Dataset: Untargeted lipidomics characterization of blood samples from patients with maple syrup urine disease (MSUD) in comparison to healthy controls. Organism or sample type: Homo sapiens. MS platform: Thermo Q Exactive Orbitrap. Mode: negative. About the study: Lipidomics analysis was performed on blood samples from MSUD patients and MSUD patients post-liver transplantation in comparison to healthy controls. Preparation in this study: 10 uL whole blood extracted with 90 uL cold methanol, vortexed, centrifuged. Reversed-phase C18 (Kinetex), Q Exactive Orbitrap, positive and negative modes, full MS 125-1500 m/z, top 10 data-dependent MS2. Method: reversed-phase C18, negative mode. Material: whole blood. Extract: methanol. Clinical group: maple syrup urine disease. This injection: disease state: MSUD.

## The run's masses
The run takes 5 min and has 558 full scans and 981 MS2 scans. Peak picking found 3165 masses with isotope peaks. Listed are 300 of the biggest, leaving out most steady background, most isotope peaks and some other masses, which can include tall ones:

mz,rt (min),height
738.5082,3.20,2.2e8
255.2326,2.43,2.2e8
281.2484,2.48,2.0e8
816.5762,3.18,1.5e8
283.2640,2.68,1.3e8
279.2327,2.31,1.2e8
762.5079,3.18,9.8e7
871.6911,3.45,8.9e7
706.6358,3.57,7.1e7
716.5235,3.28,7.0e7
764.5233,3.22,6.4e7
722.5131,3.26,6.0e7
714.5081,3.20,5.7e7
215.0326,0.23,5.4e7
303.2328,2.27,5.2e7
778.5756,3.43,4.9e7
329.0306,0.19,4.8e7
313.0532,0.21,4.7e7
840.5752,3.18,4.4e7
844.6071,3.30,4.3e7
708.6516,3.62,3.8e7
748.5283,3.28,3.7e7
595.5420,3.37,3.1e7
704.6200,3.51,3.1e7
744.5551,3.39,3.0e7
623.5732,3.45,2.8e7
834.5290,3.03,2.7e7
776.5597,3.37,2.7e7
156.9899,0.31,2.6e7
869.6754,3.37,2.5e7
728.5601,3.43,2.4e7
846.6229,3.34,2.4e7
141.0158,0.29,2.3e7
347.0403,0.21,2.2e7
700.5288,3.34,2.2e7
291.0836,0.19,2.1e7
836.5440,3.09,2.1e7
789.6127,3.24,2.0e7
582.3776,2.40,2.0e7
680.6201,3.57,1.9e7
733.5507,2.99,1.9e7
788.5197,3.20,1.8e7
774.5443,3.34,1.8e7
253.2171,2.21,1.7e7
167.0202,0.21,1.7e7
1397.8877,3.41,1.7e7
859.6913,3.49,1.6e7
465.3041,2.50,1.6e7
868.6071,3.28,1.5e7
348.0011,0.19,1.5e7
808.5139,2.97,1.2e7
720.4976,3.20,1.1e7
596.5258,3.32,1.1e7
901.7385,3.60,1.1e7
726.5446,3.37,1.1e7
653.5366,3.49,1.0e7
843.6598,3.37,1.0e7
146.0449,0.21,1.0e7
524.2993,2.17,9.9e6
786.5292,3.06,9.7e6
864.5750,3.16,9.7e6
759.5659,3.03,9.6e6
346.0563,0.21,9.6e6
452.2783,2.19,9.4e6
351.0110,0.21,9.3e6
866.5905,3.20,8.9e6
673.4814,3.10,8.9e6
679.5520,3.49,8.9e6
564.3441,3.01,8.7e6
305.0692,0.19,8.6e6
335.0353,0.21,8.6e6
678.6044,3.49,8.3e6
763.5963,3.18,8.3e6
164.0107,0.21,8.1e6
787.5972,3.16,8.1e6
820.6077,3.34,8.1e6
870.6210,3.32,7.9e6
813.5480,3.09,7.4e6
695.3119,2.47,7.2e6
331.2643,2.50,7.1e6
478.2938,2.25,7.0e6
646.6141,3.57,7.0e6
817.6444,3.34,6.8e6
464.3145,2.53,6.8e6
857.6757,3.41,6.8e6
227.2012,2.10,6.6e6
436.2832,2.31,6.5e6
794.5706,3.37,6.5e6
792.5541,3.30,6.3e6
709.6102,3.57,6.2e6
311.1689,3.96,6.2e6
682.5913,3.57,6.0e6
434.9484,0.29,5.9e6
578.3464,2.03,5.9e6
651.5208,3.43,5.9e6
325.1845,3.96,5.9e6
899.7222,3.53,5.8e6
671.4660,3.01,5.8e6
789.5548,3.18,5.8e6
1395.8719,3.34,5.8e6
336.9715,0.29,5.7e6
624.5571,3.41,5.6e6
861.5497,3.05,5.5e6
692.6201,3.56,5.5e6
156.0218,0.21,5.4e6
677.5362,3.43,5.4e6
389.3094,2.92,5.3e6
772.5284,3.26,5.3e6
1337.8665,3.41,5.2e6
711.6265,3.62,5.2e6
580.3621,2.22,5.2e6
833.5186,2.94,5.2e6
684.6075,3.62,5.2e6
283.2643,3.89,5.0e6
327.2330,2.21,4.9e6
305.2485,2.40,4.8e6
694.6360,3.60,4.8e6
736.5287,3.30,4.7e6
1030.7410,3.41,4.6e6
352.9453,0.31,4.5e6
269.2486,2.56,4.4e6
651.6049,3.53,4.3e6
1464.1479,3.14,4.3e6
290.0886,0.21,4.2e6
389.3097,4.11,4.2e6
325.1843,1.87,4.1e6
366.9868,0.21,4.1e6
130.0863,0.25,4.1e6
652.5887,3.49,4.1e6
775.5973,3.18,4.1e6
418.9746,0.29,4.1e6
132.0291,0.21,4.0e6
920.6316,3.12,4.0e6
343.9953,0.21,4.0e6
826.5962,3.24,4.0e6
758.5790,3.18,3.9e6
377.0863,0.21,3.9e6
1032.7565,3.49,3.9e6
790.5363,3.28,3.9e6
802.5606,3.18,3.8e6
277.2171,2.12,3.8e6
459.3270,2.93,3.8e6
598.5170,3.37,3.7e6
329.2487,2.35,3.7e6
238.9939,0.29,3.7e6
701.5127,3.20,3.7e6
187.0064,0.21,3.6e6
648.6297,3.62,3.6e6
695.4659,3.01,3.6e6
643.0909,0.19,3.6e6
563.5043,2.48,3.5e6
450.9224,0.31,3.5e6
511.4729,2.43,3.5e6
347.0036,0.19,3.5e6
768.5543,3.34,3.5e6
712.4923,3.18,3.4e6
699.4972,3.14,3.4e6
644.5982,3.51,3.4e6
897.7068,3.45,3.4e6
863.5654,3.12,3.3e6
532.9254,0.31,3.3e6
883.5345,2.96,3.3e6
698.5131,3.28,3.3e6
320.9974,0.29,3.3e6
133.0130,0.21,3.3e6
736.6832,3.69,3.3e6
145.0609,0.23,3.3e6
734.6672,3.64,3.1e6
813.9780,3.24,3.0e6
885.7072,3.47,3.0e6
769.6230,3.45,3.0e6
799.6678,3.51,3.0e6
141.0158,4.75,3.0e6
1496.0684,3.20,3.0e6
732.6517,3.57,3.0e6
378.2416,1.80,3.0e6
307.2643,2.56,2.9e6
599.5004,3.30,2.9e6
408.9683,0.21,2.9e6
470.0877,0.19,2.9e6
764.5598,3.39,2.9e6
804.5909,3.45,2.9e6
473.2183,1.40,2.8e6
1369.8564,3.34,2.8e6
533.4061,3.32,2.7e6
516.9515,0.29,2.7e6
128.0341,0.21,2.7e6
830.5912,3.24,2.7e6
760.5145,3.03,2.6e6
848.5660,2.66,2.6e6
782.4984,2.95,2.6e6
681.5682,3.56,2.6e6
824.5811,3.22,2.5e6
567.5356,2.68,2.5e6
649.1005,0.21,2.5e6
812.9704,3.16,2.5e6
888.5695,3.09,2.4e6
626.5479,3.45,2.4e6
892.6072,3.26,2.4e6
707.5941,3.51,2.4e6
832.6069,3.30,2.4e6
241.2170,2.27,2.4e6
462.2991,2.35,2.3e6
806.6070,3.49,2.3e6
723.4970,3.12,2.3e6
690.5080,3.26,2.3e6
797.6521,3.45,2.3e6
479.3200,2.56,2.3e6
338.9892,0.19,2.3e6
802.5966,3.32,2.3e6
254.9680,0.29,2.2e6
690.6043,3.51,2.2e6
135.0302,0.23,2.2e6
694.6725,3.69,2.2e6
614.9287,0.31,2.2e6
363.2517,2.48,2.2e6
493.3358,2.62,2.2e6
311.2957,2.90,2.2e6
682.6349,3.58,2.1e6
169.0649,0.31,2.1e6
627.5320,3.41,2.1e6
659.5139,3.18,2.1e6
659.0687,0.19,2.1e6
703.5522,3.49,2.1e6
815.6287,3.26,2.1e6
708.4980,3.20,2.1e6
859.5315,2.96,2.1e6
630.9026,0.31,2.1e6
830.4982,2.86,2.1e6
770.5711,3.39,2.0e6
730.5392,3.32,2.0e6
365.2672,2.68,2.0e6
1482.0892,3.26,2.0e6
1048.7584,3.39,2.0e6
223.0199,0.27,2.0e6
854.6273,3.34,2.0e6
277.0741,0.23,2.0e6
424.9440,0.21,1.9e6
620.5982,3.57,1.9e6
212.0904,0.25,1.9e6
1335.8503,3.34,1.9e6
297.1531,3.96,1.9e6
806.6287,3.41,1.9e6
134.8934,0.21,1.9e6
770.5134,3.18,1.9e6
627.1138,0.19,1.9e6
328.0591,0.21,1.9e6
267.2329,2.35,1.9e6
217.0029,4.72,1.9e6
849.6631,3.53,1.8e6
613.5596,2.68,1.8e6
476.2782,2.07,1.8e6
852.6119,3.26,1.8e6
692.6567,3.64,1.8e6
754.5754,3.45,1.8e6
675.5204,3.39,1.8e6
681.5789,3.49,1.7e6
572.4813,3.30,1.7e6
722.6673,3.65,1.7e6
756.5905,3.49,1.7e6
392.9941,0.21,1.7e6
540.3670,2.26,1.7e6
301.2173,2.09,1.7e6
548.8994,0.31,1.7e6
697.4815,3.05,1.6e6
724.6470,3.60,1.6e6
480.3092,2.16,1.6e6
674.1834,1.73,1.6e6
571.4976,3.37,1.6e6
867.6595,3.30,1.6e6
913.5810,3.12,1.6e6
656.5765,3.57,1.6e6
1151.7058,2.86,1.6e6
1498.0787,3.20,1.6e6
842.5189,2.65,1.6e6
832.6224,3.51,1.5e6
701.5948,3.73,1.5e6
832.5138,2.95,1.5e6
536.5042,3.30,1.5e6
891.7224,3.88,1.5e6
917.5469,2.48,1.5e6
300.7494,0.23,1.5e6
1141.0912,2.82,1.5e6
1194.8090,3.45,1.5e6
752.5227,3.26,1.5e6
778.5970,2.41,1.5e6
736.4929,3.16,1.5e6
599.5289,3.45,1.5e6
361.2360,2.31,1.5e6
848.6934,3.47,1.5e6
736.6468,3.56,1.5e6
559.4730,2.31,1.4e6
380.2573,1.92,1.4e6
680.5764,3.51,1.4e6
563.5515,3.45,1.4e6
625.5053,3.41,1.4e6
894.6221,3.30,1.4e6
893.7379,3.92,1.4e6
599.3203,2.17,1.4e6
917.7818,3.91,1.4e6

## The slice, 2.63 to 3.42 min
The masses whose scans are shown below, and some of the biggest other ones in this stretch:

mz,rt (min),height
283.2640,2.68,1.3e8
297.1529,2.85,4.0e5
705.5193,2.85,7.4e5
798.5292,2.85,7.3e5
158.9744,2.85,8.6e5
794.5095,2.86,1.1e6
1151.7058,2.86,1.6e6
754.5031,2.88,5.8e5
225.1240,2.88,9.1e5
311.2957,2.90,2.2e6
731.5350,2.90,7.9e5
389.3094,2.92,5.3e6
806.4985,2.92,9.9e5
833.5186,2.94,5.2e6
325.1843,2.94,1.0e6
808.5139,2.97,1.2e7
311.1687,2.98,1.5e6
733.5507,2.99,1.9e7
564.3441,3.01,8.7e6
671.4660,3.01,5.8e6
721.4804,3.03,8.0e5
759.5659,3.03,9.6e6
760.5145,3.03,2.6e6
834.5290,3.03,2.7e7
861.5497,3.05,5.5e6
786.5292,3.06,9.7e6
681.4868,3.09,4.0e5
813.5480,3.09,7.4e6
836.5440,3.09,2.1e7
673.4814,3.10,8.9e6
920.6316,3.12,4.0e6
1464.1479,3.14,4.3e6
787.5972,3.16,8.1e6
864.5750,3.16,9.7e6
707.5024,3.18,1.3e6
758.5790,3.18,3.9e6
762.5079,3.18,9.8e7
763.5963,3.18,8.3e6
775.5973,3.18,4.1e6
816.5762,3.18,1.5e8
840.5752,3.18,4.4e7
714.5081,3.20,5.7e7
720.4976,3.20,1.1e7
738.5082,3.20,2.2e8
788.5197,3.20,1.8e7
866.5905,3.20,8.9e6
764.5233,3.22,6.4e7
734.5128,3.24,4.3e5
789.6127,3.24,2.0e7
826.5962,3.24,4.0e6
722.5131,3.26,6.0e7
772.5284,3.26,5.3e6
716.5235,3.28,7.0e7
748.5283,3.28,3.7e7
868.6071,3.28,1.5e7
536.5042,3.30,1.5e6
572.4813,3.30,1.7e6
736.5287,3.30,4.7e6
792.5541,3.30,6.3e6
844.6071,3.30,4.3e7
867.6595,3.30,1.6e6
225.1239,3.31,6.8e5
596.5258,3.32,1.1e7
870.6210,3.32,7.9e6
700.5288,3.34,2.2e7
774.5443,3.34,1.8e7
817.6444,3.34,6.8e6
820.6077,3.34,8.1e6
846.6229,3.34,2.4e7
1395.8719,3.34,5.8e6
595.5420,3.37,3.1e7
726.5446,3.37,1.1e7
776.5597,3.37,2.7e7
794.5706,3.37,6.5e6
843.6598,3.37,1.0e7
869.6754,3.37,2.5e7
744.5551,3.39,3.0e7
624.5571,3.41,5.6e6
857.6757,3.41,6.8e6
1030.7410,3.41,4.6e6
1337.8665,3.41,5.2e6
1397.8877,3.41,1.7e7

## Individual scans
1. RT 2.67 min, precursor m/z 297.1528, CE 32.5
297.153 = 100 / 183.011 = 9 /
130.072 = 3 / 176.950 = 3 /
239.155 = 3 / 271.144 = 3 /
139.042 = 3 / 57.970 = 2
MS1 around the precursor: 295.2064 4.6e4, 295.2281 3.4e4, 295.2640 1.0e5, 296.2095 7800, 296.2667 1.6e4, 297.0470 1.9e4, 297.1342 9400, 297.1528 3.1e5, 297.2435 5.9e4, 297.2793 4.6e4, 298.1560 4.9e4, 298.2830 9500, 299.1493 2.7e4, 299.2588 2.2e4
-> The ion is C16H25O3S-. A better scan would help confirm this.

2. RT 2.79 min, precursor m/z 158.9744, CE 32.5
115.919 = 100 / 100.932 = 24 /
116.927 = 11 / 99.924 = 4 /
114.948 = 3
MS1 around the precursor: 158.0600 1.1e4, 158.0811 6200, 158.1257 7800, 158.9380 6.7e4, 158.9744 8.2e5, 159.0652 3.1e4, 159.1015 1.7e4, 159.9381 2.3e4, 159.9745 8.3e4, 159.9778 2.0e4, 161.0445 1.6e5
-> Reads as inorganic or metal-containing ion. Estimated probability 0.80.

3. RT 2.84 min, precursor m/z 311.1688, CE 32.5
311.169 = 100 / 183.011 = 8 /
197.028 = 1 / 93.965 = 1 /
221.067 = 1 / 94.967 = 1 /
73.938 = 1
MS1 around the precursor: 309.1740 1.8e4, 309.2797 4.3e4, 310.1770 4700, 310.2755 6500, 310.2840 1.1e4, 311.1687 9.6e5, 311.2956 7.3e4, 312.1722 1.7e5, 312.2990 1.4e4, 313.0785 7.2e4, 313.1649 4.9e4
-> Likely C11-LAS, CCCCCCC(CCCC)c1ccc(S(=O)(=O)O)cc1 or a close isomer (C17H28O3S, [M-H]-). Estimated probability 0.79. Class: Benzene and substituted derivatives.
Peak formulas, by exact mass:
- 183.011 C8H7O3S-
- 197.028 C9H9O3S-
- 311.169 precursor

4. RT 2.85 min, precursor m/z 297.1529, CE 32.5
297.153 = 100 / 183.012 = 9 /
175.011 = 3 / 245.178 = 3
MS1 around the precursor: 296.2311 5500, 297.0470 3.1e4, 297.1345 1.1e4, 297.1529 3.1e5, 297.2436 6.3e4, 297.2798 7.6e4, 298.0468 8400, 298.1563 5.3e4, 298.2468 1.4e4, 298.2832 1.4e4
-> Ion formula probably C16H25O3S-. A better scan would help confirm this. Estimated probability 0.73.
Peak formulas, by exact mass:
- 183.012 C8H7O3S-
- 297.153 precursor

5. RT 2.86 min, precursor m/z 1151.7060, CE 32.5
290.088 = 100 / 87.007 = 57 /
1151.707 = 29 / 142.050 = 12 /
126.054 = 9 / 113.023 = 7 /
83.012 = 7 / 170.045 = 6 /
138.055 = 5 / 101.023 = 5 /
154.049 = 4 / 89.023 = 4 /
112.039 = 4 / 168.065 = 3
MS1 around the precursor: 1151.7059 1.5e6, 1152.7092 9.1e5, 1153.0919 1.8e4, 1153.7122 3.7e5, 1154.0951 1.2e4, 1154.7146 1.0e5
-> C57H103N2O21-; most likely C57H104N2O21 as [M-H]-. No structure assigned. Estimated probability 0.94. Class: Sphingolipids.
Peak formulas, by exact mass:
- 138.055 C7H8NO2-
- 170.045 C7H8NO4-
- 290.088 C11H16NO8-
- 1151.707 precursor

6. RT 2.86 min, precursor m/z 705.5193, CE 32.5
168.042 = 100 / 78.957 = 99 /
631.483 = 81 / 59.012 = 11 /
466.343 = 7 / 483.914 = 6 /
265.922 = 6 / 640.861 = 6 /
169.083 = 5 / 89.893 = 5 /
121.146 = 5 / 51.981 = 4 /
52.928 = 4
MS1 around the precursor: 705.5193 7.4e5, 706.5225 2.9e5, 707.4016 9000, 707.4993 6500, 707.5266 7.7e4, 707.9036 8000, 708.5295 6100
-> The ion is C37H74N2O8P-.

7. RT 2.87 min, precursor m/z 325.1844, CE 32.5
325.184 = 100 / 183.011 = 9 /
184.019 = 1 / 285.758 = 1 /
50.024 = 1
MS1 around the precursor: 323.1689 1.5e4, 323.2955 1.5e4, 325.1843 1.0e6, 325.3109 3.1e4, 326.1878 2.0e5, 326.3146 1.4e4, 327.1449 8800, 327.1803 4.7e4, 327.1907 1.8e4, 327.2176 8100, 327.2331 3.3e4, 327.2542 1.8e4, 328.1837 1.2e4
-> Tentatively Dodecylbenzenesulfonic acid, CCCCCCCCCCCCc1ccc(S(=O)(=O)O)cc1 or a related isomer (C18H30O3S, [M-H]-). Estimated probability 0.54. Class: Benzene and substituted derivatives.
Peak formulas, by exact mass:
- 183.011 C8H7O3S-
- 184.019 C8H8O3S-•
- 325.184 precursor

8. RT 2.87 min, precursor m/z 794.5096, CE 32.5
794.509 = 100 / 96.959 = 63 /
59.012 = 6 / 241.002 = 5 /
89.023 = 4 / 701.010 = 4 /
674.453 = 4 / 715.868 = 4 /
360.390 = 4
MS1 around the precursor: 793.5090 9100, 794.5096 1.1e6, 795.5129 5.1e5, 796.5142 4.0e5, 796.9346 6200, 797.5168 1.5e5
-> Ion formula probably C40H76NO12S-.

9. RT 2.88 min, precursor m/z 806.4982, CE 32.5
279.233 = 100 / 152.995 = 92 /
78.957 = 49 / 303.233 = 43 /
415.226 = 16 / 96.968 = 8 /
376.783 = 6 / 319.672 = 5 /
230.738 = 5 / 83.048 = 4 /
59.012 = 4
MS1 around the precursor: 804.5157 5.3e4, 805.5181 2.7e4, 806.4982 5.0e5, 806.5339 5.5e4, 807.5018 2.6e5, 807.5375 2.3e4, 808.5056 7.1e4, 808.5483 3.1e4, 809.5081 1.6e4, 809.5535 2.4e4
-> C44H73NO10P-; most likely C44H74NO10P as [M-H]-. No structure assigned. Estimated probability 0.92. Class: Glycerophospholipids. A better scan would help confirm this.
Peak formulas, by exact mass:
- 152.995 C3H6O5P-
- 279.233 C18H31O2-
- 303.233 C20H31O2-
- 415.226 C21H36O6P-

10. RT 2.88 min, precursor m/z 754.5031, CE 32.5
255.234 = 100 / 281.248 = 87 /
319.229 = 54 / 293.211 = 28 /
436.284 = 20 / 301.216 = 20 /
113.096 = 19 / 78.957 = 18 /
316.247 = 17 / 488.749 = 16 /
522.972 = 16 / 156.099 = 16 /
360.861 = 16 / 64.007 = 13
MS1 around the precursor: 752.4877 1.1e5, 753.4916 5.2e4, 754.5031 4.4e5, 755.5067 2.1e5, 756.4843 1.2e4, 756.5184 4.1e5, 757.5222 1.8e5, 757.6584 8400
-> Likely the lipid PE 36:4;O (C41H74NO9P, [M-H]-). Estimated probability 0.73.
Peak formulas, by exact mass:
- 255.234 C16H31O2-
- 281.248 C18H33O2-
- 301.216 C20H29O2-
- 436.284 C21H43NO6P-

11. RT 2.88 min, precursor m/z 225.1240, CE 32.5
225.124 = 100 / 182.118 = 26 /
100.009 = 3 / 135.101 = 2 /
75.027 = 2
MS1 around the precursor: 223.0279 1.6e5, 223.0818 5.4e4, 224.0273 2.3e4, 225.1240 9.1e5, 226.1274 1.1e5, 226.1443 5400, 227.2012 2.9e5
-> C11H17N2O3-; most likely C11H18N2O3 as [M-H]-. No structure assigned. Estimated probability 0.92. Class: Diazines. A better scan would help confirm this.
Peak formulas, by exact mass:
- 182.118 C10H16NO2- loss of HNCO
- 225.124 precursor
Ranked candidates for C11H18N2O3 [M-H]-:
- pentobarbital, CCCC(C)C1(CC)C(=O)NC(=O)NC1=O (0.24)
- Amobarbital, CCC1(CCC(C)C)C(=O)N=C(O)NC1=O (0.20)
- 5-ethyl-5-pentan-3-yl-1,3-diazinane-2,4,6-trione, CCC(CC)C1(CC)C(=O)NC(=O)NC1=O (0.04)
- 5-ethyl-5-(2-methylbutyl)-1,3-diazinane-2,4,6-trione, CCC(C)CC1(CC)C(=O)NC(=O)NC1=O (0.03)
- other (0.49)

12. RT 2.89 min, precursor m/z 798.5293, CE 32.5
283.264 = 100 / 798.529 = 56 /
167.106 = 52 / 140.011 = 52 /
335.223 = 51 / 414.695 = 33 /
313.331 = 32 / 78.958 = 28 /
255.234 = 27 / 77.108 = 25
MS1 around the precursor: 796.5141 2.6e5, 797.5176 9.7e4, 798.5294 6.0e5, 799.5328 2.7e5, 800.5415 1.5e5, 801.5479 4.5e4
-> Ion formula probably C43H77NO10P-. Estimated probability 0.78. Class: Glycerophospholipids.
Peak formulas, by exact mass:
- 140.011 C2H7NO4P-
- 283.264 C18H35O2-
- 335.223 C20H31O4-
- 798.529 precursor

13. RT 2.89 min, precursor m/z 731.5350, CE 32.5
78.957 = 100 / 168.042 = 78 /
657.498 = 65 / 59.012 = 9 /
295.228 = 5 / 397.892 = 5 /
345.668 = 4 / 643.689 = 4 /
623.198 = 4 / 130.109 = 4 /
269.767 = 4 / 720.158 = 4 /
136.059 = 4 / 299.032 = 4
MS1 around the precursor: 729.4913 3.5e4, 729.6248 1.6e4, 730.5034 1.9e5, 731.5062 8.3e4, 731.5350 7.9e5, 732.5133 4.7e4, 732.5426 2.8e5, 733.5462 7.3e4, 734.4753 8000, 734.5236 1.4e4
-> The ion is C39H76N2O8P-. Estimated probability 0.99. Class: Sphingolipids.
Peak formulas, by exact mass:
- 168.042 C4H11NO4P-
- 295.228 C18H31O3-
- 657.498 C36H70N2O6P- loss of C3H6O2

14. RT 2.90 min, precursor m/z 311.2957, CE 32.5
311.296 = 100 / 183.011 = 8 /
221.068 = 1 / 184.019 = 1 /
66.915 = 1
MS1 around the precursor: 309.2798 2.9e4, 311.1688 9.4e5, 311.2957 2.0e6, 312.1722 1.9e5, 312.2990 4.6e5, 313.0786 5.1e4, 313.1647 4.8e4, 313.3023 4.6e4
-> Ion formula probably C20H39O2-.

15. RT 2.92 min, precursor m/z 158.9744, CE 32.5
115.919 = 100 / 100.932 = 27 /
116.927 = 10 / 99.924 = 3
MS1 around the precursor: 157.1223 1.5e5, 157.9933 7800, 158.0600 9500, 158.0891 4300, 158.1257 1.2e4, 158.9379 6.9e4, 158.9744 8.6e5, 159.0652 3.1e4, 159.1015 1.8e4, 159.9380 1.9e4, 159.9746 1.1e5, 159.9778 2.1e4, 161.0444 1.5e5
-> Reads as inorganic or metal-containing ion. Estimated probability 0.80.

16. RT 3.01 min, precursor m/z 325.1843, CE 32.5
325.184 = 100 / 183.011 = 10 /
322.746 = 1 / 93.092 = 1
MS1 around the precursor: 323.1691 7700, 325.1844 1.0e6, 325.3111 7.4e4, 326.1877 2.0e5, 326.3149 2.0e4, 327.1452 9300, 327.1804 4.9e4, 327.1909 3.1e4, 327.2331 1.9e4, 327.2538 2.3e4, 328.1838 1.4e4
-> C18H29O3S-; most likely C18H30O3S as [M-H]-. No structure assigned. Estimated probability 0.86. Class: Benzene and substituted derivatives.
Peak formulas, by exact mass:
- 183.011 C8H7O3S-
- 325.184 precursor

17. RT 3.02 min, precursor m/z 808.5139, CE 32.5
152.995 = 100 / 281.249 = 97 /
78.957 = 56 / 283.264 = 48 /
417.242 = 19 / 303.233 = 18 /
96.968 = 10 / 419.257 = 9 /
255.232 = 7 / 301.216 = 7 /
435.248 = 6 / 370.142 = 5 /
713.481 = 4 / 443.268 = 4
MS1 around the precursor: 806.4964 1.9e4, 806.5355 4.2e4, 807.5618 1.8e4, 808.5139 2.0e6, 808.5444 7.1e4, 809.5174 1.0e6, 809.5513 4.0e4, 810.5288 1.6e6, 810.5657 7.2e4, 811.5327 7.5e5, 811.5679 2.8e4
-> [M-H]- of PS 38:5, C44H76NO10P. Estimated probability 0.98.
Peak formulas, by exact mass:
- 152.995 C3H6O5P-
- 255.232 C16H31O2-
- 281.249 C18H33O2-
- 283.264 C18H35O2-
- 303.233 C20H31O2-
- 370.142 C17H25NO6P-
- 419.257 C21H40O6P-

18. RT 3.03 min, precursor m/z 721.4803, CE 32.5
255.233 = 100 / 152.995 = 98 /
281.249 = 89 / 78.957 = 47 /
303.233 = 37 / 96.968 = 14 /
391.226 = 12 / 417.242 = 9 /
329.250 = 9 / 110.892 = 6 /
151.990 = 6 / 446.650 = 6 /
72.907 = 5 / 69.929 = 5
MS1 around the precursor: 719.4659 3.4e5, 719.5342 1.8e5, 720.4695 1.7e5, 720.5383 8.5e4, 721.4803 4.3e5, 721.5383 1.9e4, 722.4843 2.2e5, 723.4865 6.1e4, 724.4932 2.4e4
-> The fragments point to phosphatidic acid: PA 18:1_20:4, C41H71O8P, [M-H]-.
Peak formulas, by exact mass:
- 152.995 C3H6O5P-
- 255.233 C16H31O2-
- 281.249 C18H33O2-
- 303.233 C20H31O2-
- 391.226 C19H36O6P-

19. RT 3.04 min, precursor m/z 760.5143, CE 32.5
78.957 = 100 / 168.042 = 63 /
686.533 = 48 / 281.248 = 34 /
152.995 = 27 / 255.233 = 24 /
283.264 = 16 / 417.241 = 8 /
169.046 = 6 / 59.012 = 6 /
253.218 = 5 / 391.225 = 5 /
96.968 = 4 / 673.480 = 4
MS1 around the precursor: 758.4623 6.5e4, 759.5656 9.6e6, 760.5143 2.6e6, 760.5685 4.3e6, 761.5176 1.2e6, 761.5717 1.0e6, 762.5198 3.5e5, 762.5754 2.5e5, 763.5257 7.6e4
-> Ion formula probably C40H75NO10P-. This ion alone may not settle the call. The spectrum may be mixed.

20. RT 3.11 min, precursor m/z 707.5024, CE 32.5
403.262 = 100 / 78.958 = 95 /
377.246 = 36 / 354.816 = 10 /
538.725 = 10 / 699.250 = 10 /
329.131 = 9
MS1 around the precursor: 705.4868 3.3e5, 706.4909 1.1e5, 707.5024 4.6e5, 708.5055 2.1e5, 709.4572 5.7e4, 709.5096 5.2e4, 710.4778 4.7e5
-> Ion formula probably C41H72O7P-. Estimated probability 0.73. Class: Glycerophospholipids.
Peak formulas, by exact mass:
- 329.131 C19H22O3P-
- 377.246 C19H38O5P-
- 403.262 C21H40O5P-

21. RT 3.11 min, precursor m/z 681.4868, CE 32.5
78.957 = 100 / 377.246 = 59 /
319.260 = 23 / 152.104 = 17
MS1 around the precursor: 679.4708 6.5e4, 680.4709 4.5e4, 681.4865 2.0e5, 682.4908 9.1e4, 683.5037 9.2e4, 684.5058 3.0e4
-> Ion formula probably C39H70O7P-. Some main peaks are unassigned, so the spectrum may be mixed.

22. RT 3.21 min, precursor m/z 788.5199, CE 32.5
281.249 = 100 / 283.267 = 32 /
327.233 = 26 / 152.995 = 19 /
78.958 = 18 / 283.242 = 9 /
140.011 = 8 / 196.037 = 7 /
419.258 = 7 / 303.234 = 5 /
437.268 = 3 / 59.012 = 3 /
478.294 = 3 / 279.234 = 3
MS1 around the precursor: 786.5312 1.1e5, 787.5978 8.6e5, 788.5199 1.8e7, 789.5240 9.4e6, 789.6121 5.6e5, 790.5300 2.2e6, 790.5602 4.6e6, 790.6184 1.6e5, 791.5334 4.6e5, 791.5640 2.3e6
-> C45H75NO8P-; most likely C45H76NO8P as [M-H]-. No structure assigned. Estimated probability 0.72. Class: Glycerophospholipids.
Peak formulas, by exact mass:
- 152.995 C3H6O5P-
- 196.037 C5H11NO5P-
- 281.249 C18H33O2-
- 283.242 C21H31-
- 327.233 C22H31O2-
- 419.258 C28H35O3-

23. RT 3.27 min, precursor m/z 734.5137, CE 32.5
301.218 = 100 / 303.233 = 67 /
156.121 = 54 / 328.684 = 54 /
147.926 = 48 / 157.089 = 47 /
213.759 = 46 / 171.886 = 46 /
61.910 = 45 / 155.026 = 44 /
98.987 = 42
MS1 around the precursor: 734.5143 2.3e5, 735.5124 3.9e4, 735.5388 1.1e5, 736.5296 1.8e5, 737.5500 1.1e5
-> Ion formula probably C42H73NO7P-. This ion alone may not settle the call. Estimated probability 0.60.
Peak formulas, by exact mass:
- 157.089 C11H11N-•
- 301.218 C20H29O2-
- 303.233 C20H31O2-

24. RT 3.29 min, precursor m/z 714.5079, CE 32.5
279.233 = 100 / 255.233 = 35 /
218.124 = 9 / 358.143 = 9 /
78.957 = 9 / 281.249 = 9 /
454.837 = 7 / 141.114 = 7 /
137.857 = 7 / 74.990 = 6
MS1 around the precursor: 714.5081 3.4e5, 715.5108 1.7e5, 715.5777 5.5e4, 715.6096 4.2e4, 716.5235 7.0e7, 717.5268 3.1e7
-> C39H73NO8P-; most likely C39H74NO8P as [M-H]-. No structure assigned. Estimated probability 0.96. Class: Glycerophospholipids.
Peak formulas, by exact mass:
- 255.233 C16H31O2-
- 279.233 C18H31O2-
- 358.143 C16H25NO6P-

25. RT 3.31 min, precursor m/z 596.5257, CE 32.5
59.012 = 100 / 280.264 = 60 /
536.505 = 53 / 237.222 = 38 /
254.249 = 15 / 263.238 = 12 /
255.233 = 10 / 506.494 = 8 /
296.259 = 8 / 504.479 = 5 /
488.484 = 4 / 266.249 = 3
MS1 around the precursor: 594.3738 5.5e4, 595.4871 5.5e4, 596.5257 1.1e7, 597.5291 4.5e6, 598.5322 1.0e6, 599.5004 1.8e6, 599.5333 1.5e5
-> The ion is C36H70NO5-. Estimated probability 1.00. Class: Sphingolipids.
Peak formulas, by exact mass:
- 237.222 C16H29O-
- 254.249 C16H32NO-
- 255.233 C16H31O2-
- 263.238 C18H31O-
- 280.264 C18H34NO-
- 296.259 C18H34NO2-
- 488.484 C33H62NO-
- 504.479 C33H62NO2- loss of C3H8O3
- 506.494 C33H64NO2- loss of C3H6O3
- 536.505 C34H66NO3- loss of C2H4O2

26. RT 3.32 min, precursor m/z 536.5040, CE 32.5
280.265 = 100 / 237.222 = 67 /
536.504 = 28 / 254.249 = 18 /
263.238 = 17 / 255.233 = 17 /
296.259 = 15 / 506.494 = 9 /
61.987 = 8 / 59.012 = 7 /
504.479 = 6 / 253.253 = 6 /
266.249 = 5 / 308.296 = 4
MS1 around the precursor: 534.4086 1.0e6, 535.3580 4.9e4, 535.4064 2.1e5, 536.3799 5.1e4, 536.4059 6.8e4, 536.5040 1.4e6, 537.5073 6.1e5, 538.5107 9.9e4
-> Elutes with scan 25, and together they fit one molecule, C34H67NO3, as [M+CH3COO]- there and [M-H]- here. Lipid Cer 34:1;O2 (C34H67NO3, [M-H]-), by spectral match. Class: ceramide.
Peak formulas, by exact mass:
- 237.222 C16H29O-
- 254.249 C16H32NO-
- 255.233 C16H31O2-
- 263.238 C18H31O-
- 280.265 C18H34NO-
- 296.259 C18H34NO2-
- 504.479 C33H62NO2- loss of CH4O
- 506.494 C33H64NO2- loss of CH2O
- 536.504 precursor

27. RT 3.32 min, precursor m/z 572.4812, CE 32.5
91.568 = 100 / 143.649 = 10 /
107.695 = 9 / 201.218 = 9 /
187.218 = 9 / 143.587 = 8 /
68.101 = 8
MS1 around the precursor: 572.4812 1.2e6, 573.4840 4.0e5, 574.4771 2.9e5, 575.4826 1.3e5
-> Comes out with scan 26, and together they fit one molecule, C34H67NO3, as [M-H]- there and [M+Cl]- here. That would make the ion C34H67ClNO3-.

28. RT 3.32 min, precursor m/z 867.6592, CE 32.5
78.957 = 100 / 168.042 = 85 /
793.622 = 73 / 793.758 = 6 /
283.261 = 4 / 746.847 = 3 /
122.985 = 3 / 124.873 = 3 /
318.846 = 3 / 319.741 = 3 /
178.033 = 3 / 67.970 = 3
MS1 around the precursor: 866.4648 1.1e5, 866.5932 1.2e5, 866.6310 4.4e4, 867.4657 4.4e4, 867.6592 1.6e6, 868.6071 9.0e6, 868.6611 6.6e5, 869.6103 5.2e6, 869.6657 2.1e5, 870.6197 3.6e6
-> The ion is C49H92N2O8P-. Estimated probability 0.92. Class: Sphingolipids.
Peak formulas, by exact mass:
- 168.042 C4H11NO4P-
- 793.622 C46H86N2O6P- loss of C3H6O2

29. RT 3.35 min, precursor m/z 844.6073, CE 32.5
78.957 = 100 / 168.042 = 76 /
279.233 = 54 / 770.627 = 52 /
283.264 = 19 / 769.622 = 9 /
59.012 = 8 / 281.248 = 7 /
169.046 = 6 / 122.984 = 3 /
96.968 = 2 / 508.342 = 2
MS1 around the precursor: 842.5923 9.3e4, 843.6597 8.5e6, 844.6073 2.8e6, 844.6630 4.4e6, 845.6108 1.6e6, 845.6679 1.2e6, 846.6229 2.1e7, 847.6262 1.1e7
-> Ion formula probably C46H87NO10P-. The spectrum may be mixed.

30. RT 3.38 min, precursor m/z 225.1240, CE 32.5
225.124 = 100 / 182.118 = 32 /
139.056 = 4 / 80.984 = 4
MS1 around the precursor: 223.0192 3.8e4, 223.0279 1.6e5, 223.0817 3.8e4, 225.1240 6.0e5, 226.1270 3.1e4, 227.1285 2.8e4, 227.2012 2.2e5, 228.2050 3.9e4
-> C11H17N2O3-; most likely C11H18N2O3 as [M-H]-. No structure assigned. Estimated probability 0.91. Class: Diazines. A better scan would help confirm this.
Peak formulas, by exact mass:
- 182.118 C10H16NO2- loss of HNCO
- 225.124 precursor
Ranked candidates for C11H18N2O3 [M-H]-:
- pentobarbital, CCCC(C)C1(CC)C(=O)NC(=O)NC1=O (0.24)
- Amobarbital, CCC1(CCC(C)C)C(=O)N=C(O)NC1=O (0.18)
- 5-ethyl-5-pentan-3-yl-1,3-diazinane-2,4,6-trione, CCC(CC)C1(CC)C(=O)NC(=O)NC1=O (0.05)
- 5-ethyl-5-pentyl-1,3-diazinane-2,4,6-trione, CCCCCC1(CC)C(=O)NC(=O)NC1=O (0.05)
- 5-butyl-5-propyl-1,3-diazinane-2,4,6-trione, CCCCC1(CCC)C(=O)NC(=O)NC1=O (0.03)
- other (0.45)

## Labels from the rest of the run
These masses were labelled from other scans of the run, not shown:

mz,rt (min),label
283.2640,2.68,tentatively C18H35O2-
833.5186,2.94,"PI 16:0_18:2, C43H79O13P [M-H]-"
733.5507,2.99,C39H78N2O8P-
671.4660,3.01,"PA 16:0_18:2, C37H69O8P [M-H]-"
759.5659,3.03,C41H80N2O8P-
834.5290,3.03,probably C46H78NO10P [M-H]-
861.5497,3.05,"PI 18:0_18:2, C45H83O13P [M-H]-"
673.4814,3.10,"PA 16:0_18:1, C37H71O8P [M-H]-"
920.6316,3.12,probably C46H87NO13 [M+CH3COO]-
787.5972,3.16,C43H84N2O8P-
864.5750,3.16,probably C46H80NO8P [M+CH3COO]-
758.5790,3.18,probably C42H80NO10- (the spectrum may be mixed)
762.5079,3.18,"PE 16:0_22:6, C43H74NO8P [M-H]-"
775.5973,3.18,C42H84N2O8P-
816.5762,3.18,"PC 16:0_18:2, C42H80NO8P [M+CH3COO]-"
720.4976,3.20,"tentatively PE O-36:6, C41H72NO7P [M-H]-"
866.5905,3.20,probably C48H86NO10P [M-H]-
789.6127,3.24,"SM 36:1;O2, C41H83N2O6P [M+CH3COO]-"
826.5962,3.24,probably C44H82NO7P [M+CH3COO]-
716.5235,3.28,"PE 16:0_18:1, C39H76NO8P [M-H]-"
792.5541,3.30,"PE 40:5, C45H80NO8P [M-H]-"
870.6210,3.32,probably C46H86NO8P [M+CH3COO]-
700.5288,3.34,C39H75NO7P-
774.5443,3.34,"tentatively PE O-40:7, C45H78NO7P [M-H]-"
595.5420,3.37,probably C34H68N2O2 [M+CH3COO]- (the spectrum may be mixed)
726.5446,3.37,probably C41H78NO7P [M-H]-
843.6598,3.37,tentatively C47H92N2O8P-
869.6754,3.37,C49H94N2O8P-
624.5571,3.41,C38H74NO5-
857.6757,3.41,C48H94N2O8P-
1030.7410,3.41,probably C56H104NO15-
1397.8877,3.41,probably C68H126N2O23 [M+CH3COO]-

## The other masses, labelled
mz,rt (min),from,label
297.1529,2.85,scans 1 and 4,probably C16H25O3S-
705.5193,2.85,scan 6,probably C37H74N2O8P-
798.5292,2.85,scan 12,tentatively C43H77NO10P-
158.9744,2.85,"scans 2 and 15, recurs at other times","probably an inorganic or metal-containing ion (perhaps background, or a peak's tail)"
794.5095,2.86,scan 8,tentatively C40H76NO12S-
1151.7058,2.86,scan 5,probably C57H104N2O21 [M-H]-
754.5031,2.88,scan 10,"likely PE 36:4;O, C41H74NO9P [M-H]-"
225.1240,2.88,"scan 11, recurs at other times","probably C11H18N2O3 [M-H]- (perhaps background, or a peak's tail)"
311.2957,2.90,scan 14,tentatively C20H39O2-
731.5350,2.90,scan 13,C39H76N2O8P-
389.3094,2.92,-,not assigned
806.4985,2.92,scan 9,probably C44H74NO10P [M-H]-
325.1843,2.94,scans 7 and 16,"tentatively Dodecylbenzenesulfonic acid or an isomer, C18H30O3S [M-H]-, usually a lab contaminant"
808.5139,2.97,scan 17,"PS 38:5, C44H76NO10P [M-H]-"
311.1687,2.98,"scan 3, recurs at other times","likely C11-LAS or an isomer, C17H28O3S [M-H]-, usually a lab contaminant (perhaps background, or a peak's tail)"
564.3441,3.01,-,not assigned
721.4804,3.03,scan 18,"PA 18:1_20:4, C41H71O8P [M-H]-"
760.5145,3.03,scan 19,tentatively C40H75NO10P- (the spectrum may be mixed)
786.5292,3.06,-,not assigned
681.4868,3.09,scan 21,tentatively C39H70O7P- (the spectrum may be mixed)
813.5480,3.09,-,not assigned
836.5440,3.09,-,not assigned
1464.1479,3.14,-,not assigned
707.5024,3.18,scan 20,tentatively C41H72O7P-
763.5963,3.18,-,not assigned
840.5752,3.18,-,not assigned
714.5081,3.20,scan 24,probably C39H74NO8P [M-H]-
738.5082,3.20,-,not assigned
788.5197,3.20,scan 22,probably C45H76NO8P [M-H]-
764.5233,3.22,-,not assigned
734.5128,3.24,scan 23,tentatively C42H73NO7P-
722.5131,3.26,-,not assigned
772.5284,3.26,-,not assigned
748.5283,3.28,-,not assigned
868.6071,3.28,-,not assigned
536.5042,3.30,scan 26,"putatively Cer 34:1;O2, C34H67NO3 [M-H]-"
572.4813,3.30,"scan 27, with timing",probably [M+Cl]- of the molecule that gives 536.5042 (putatively Cer 34:1;O2)
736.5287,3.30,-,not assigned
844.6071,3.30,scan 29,tentatively C46H87NO10P- (the spectrum may be mixed)
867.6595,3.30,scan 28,C49H92N2O8P-
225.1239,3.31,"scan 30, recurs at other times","probably C11H18N2O3 [M-H]- (perhaps background, or a peak's tail)"
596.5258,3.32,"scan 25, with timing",probably [M+CH3COO]- of the molecule that gives 536.5042 (putatively Cer 34:1;O2)
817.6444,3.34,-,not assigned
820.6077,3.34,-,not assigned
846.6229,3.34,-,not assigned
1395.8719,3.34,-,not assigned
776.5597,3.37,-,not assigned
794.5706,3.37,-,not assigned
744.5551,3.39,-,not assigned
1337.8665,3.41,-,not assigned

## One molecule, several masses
- At 3.30 min, 3 masses probably come from one molecule, putatively Cer 34:1;O2 (C34H67NO3): 536.5042 [M-H]-, 596.5258 [M+CH3COO]- and 572.4813 [M+Cl]-.